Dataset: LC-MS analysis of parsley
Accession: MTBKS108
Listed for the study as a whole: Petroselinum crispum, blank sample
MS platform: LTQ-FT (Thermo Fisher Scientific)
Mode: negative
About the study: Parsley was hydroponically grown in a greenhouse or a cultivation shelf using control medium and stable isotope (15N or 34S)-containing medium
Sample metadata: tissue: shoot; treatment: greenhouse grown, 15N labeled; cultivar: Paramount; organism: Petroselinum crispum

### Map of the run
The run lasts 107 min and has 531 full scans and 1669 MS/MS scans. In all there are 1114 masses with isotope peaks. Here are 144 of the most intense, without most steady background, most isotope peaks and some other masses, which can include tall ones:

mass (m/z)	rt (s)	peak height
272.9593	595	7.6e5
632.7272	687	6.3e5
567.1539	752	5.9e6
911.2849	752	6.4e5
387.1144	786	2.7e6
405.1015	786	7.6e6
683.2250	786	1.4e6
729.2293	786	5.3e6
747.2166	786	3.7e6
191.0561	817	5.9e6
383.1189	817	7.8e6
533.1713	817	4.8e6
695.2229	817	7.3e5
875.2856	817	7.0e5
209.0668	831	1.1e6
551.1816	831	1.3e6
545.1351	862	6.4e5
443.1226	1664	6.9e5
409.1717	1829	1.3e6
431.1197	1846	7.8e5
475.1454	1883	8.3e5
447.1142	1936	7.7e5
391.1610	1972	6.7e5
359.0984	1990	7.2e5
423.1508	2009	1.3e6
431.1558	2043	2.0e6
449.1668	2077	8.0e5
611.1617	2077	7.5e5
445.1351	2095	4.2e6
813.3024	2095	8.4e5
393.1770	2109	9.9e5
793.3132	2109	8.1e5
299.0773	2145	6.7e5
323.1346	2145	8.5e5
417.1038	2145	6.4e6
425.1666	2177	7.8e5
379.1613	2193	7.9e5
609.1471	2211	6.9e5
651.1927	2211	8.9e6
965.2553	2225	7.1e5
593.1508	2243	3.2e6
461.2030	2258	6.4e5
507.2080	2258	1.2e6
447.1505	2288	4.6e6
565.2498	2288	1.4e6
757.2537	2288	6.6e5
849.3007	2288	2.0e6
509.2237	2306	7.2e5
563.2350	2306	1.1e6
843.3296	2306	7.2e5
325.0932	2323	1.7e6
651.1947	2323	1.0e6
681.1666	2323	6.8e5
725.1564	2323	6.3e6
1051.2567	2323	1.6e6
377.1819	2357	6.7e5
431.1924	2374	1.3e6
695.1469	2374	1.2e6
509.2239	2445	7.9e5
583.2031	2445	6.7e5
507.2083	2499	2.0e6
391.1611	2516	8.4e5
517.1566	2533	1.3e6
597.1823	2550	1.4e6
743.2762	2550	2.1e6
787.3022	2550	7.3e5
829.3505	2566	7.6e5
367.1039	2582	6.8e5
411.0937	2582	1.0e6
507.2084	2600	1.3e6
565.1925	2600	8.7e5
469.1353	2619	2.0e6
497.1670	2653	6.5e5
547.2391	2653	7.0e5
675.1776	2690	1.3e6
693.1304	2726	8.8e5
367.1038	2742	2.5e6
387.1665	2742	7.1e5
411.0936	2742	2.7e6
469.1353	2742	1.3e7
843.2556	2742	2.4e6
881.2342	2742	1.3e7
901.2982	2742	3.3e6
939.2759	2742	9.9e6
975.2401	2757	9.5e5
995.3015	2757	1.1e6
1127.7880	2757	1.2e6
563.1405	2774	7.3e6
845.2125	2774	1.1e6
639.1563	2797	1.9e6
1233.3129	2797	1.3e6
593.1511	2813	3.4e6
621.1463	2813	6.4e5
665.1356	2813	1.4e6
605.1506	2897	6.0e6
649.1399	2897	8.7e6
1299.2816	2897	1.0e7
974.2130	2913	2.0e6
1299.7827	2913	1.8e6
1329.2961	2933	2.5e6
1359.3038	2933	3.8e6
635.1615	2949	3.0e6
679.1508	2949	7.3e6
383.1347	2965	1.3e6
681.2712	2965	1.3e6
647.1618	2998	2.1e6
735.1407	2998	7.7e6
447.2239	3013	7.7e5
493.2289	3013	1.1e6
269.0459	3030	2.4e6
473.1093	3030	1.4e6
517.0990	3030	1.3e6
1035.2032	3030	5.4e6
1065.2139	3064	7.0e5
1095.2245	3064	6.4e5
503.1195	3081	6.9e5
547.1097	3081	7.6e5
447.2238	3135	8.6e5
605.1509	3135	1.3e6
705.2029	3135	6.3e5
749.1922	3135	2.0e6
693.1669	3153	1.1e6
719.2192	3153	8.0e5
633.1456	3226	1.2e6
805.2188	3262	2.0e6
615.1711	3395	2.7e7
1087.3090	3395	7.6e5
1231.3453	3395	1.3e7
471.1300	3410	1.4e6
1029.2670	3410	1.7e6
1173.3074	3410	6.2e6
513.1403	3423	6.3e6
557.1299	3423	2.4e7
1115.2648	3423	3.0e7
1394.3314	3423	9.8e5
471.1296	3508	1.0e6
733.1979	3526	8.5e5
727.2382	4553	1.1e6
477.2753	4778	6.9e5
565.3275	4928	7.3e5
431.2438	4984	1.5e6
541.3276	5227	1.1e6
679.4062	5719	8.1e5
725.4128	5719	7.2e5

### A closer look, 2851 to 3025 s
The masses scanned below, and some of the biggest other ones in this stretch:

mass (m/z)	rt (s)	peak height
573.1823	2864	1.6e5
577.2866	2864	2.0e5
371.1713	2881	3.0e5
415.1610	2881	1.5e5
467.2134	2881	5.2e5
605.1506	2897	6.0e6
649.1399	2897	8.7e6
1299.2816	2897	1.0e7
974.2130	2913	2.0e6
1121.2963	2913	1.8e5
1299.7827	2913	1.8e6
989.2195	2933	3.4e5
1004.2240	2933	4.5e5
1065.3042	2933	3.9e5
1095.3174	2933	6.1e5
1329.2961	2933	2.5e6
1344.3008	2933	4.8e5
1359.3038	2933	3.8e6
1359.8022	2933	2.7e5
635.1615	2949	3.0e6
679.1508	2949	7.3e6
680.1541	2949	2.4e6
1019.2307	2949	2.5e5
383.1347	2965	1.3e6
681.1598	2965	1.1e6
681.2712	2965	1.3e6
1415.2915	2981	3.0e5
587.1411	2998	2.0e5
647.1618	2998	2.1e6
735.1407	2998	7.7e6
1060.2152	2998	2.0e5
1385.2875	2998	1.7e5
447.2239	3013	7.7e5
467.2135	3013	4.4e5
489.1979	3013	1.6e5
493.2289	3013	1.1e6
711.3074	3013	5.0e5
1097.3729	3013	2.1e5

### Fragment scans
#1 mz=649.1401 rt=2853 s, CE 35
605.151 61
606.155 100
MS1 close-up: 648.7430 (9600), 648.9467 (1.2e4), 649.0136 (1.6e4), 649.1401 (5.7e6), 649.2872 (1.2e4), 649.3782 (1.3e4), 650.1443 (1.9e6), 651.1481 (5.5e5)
Neutral losses: CO2 to 605.151. The ion is C29H29O17-. Some main peaks are unassigned, so the spectrum may be mixed.

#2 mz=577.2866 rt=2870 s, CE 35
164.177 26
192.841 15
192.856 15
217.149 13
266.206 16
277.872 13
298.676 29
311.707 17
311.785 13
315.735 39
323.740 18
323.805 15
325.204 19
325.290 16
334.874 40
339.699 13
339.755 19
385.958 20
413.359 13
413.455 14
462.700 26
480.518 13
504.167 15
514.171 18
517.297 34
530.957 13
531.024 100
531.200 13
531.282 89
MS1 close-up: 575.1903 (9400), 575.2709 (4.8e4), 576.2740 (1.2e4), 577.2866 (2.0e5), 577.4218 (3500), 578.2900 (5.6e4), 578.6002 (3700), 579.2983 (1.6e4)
Neutral losses: CH2O2 to 531.282. Fragments: 531.282 C26H43O11-, 325.290 C24H37-. Tentative composition C27H45O13-. Some main peaks are unassigned, so the spectrum may be mixed.

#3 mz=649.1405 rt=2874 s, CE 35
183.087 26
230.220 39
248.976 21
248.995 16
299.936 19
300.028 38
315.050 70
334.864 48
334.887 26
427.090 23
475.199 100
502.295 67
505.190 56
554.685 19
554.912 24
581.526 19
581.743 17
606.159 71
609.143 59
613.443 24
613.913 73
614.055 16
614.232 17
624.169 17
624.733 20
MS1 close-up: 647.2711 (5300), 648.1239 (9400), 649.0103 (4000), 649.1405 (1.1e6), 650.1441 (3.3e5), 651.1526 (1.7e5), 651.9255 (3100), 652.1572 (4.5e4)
Tentative composition C29H29O17-. Some main peaks are unassigned, so the spectrum may be mixed.

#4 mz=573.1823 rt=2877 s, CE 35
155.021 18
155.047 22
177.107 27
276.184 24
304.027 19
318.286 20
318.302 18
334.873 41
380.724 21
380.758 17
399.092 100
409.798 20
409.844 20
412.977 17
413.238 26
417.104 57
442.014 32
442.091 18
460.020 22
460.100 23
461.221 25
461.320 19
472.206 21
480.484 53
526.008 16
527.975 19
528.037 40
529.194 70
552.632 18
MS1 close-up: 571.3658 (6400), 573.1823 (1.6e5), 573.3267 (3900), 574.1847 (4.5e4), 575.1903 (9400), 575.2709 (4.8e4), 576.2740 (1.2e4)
Neutral losses: CO2 to 529.194. Tentative composition C25H33O15-. Some main peaks are unassigned, so the spectrum may be mixed.

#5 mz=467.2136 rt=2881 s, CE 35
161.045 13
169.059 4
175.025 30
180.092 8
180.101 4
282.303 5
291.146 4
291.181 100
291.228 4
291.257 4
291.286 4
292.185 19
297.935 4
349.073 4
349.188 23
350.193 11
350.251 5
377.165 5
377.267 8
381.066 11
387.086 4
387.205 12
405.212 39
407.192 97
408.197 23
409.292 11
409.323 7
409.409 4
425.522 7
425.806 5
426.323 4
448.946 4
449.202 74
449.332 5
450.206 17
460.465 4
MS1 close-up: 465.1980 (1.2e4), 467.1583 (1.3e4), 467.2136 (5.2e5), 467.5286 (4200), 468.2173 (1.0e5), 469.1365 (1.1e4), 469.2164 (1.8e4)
The ion is C20H35O12-. Confidence 1.00.

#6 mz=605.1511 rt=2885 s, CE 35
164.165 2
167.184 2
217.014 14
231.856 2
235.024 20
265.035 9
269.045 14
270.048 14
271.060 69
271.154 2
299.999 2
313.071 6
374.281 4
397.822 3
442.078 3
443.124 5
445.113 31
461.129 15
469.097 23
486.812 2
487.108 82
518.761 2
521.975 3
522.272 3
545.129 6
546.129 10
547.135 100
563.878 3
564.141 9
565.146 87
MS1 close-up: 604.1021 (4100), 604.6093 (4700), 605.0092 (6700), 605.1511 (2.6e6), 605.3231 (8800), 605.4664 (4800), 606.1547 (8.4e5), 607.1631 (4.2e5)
This mass peaks at the same time as that of scan 1, whose fragments include this mass, so it may be a piece formed before the scan. From this scan alone: Tentative composition C28H29O15-. Confidence 0.87.

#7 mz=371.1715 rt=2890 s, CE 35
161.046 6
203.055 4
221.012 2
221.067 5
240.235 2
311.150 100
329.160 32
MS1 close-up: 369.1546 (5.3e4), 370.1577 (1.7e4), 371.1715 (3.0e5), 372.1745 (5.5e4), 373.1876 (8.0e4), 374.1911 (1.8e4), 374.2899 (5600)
The ion is C18H27O8-. Confidence 0.97.

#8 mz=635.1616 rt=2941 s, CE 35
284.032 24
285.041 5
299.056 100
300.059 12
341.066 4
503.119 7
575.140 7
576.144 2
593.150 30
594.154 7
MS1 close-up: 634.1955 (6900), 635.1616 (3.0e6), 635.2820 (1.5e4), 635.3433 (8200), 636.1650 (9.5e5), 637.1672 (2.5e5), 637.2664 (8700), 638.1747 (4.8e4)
Neutral losses: C2H2O to 593.150. Tentatively COc1ccc(-c2cc(=O)c3c(O)cc(OC4OC(COC(C)=O)C(O)C(O)C4OC4OCC(O)(CO)C4O)cc3o2)cc1O or a related isomer (C29H32O16, [M-H]-). Confidence 0.53.

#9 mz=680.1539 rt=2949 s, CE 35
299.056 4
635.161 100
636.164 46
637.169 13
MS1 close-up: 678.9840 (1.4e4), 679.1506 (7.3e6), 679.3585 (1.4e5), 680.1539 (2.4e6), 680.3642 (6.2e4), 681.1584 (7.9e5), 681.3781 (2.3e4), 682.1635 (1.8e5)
The ion is C30H31O18-. What was isolated is the M+1 isotope of that ion. Confidence 0.96.

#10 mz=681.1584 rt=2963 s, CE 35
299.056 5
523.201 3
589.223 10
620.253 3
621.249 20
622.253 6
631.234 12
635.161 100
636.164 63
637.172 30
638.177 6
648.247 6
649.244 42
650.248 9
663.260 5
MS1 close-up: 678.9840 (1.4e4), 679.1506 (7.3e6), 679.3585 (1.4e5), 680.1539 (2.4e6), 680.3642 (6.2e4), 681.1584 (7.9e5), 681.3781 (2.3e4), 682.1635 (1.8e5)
The ion is C30H31O18-. What was isolated is the M+2 isotope of that ion.

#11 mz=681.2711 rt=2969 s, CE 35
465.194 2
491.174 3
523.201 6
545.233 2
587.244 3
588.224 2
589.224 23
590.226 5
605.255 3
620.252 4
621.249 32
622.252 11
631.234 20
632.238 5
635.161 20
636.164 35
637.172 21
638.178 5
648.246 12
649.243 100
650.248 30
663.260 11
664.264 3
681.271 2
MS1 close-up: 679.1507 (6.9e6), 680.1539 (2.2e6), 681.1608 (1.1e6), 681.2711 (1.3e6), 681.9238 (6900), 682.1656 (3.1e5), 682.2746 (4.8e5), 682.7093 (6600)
Neutral losses: H2O to 663.260, CH4O to 649.243, C2H4O2 to 621.249.

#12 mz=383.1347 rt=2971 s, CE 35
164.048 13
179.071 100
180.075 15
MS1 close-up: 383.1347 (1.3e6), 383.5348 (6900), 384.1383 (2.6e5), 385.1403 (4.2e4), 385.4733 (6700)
Likely formula C18H24O9 ([M-H]-, ion C18H23O9-). Confidence 0.95.

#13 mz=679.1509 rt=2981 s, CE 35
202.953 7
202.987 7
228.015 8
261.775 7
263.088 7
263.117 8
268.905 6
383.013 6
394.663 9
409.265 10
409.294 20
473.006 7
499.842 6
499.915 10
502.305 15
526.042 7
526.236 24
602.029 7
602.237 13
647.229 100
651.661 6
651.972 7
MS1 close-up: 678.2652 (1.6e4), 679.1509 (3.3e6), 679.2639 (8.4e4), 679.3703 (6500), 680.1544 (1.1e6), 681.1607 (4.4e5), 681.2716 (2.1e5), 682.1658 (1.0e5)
Tentative composition C30H31O18-. This scan alone may not settle the call. Some main peaks are unassigned, so the spectrum may be mixed.

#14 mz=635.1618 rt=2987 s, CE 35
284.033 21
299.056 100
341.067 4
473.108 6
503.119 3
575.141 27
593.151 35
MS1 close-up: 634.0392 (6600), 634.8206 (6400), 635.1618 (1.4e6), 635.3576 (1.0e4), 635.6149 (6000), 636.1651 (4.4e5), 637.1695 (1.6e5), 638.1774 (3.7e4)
Fragment formulas: 593.151 C27H29O15-, 575.141 C27H27O14-, 473.108 C23H21O11-, 299.056 C16H11O6-. The ion is C29H31O16-. Confidence 1.00. Likely class: Flavonoids.

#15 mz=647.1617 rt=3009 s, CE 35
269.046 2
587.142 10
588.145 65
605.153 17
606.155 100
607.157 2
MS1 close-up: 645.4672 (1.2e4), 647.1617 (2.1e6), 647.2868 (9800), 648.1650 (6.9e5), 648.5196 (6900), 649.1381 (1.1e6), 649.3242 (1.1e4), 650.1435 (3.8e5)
Neutral losses: C2H2O to 605.153, C2H4O2 to 587.142. Tentative composition C30H31O16-. This scan alone may not settle the call.

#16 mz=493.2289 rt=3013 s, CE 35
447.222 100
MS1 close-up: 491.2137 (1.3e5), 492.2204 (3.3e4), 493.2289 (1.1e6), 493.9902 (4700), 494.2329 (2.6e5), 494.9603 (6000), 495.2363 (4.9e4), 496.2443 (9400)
Neutral losses: CH2O2 to 447.222. Tentative composition C22H37O12-. Confidence 0.85.

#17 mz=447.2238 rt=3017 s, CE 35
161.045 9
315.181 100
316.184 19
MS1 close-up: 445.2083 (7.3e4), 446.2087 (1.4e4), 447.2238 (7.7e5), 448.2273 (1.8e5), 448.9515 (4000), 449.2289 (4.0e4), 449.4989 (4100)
Elutes with scan 16, which has this ion among its fragments, so it may be a piece formed before the scan. Going by this scan only: Neutral losses: C5H8O4 to 315.181. Peaks explained: 315.181 C16H27O6-, 161.045 C6H9O5-. Likely formula C21H36O10 ([M-H]-, ion C21H35O10-). Confidence 0.98.
Ranked candidates for C21H36O10 [M-H]-: CC1(C)C2CCC1(C)C(OC1OC(COC3OCC(O)(CO)C3O)C(O)C(O)C1O)C2 0.06; CC1(C)C2CCC(COC3OC(COC4OCC(O)(CO)C4O)C(O)C(O)C3O)C1C2 0.05; Linalyl beta-vicianoside, C=CC(C)(CCC=C(C)C)OC1OC(COC2OCC(O)C(O)C2O)C(O)C(O)C1O 0.04; none of these 0.85

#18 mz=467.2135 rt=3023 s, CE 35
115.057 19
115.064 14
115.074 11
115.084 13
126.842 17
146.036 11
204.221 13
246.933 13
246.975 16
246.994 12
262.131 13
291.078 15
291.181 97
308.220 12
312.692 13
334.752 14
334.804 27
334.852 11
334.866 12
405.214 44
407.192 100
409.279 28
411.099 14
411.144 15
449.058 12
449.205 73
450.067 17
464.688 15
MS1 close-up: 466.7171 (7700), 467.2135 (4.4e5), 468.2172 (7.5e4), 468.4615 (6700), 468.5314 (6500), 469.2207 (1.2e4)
Neutral losses: C2H4O2 to 407.192, C6H8O6 to 291.181. Tentative composition C20H35O12-.

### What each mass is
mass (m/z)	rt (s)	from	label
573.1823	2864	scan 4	tentatively C25H33O15- (the spectrum may be mixed)
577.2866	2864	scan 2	tentatively C27H45O13- (the spectrum may be mixed)
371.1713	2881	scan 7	C18H27O8-
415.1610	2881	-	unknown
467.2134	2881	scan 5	C20H35O12-
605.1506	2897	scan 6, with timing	C28H29O15-, probably an in-source fragment of the molecule that gives 649.1399 (C29H29O17-)
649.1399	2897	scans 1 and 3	probably C29H29O17- (the spectrum may be mixed)
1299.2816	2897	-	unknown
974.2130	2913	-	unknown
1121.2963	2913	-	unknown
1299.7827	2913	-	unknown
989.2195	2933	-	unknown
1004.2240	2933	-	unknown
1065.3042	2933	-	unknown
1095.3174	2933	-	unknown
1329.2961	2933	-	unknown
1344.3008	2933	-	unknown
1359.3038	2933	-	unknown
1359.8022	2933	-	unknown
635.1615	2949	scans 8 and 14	tentatively COc1ccc(-c2cc(=O)c3c(O)cc(OC4OC(COC(C)=O)C(O)C(O)C4OC4OCC(O)(CO)C4O)cc3o2)cc1O or an isomer, C29H32O16 [M-H]-
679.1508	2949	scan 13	tentatively C30H31O18- (the spectrum may be mixed)
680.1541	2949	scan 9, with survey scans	probably an isotope peak of 679.1508
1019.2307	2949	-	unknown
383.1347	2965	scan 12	probably C18H24O9 [M-H]-
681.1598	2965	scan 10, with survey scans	probably an isotope peak of 679.1508
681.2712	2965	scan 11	unknown
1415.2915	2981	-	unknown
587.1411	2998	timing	probably an in-source fragment of the molecule that gives 647.1618 (tentatively C30H31O16-)
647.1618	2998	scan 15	tentatively C30H31O16-
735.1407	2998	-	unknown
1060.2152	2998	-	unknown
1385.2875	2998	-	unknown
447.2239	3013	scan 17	probably C21H36O10 [M-H]-
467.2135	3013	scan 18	tentatively C20H35O12-
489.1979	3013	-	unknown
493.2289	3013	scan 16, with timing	probably [M+HCOO]- of the molecule that gives 447.2239 (C21H36O10)
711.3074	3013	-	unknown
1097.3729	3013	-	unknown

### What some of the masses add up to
- At 3013 s, 2 masses probably come from one molecule, C21H36O10: 447.2239 [M-H]- and 493.2289 [M+HCOO]-.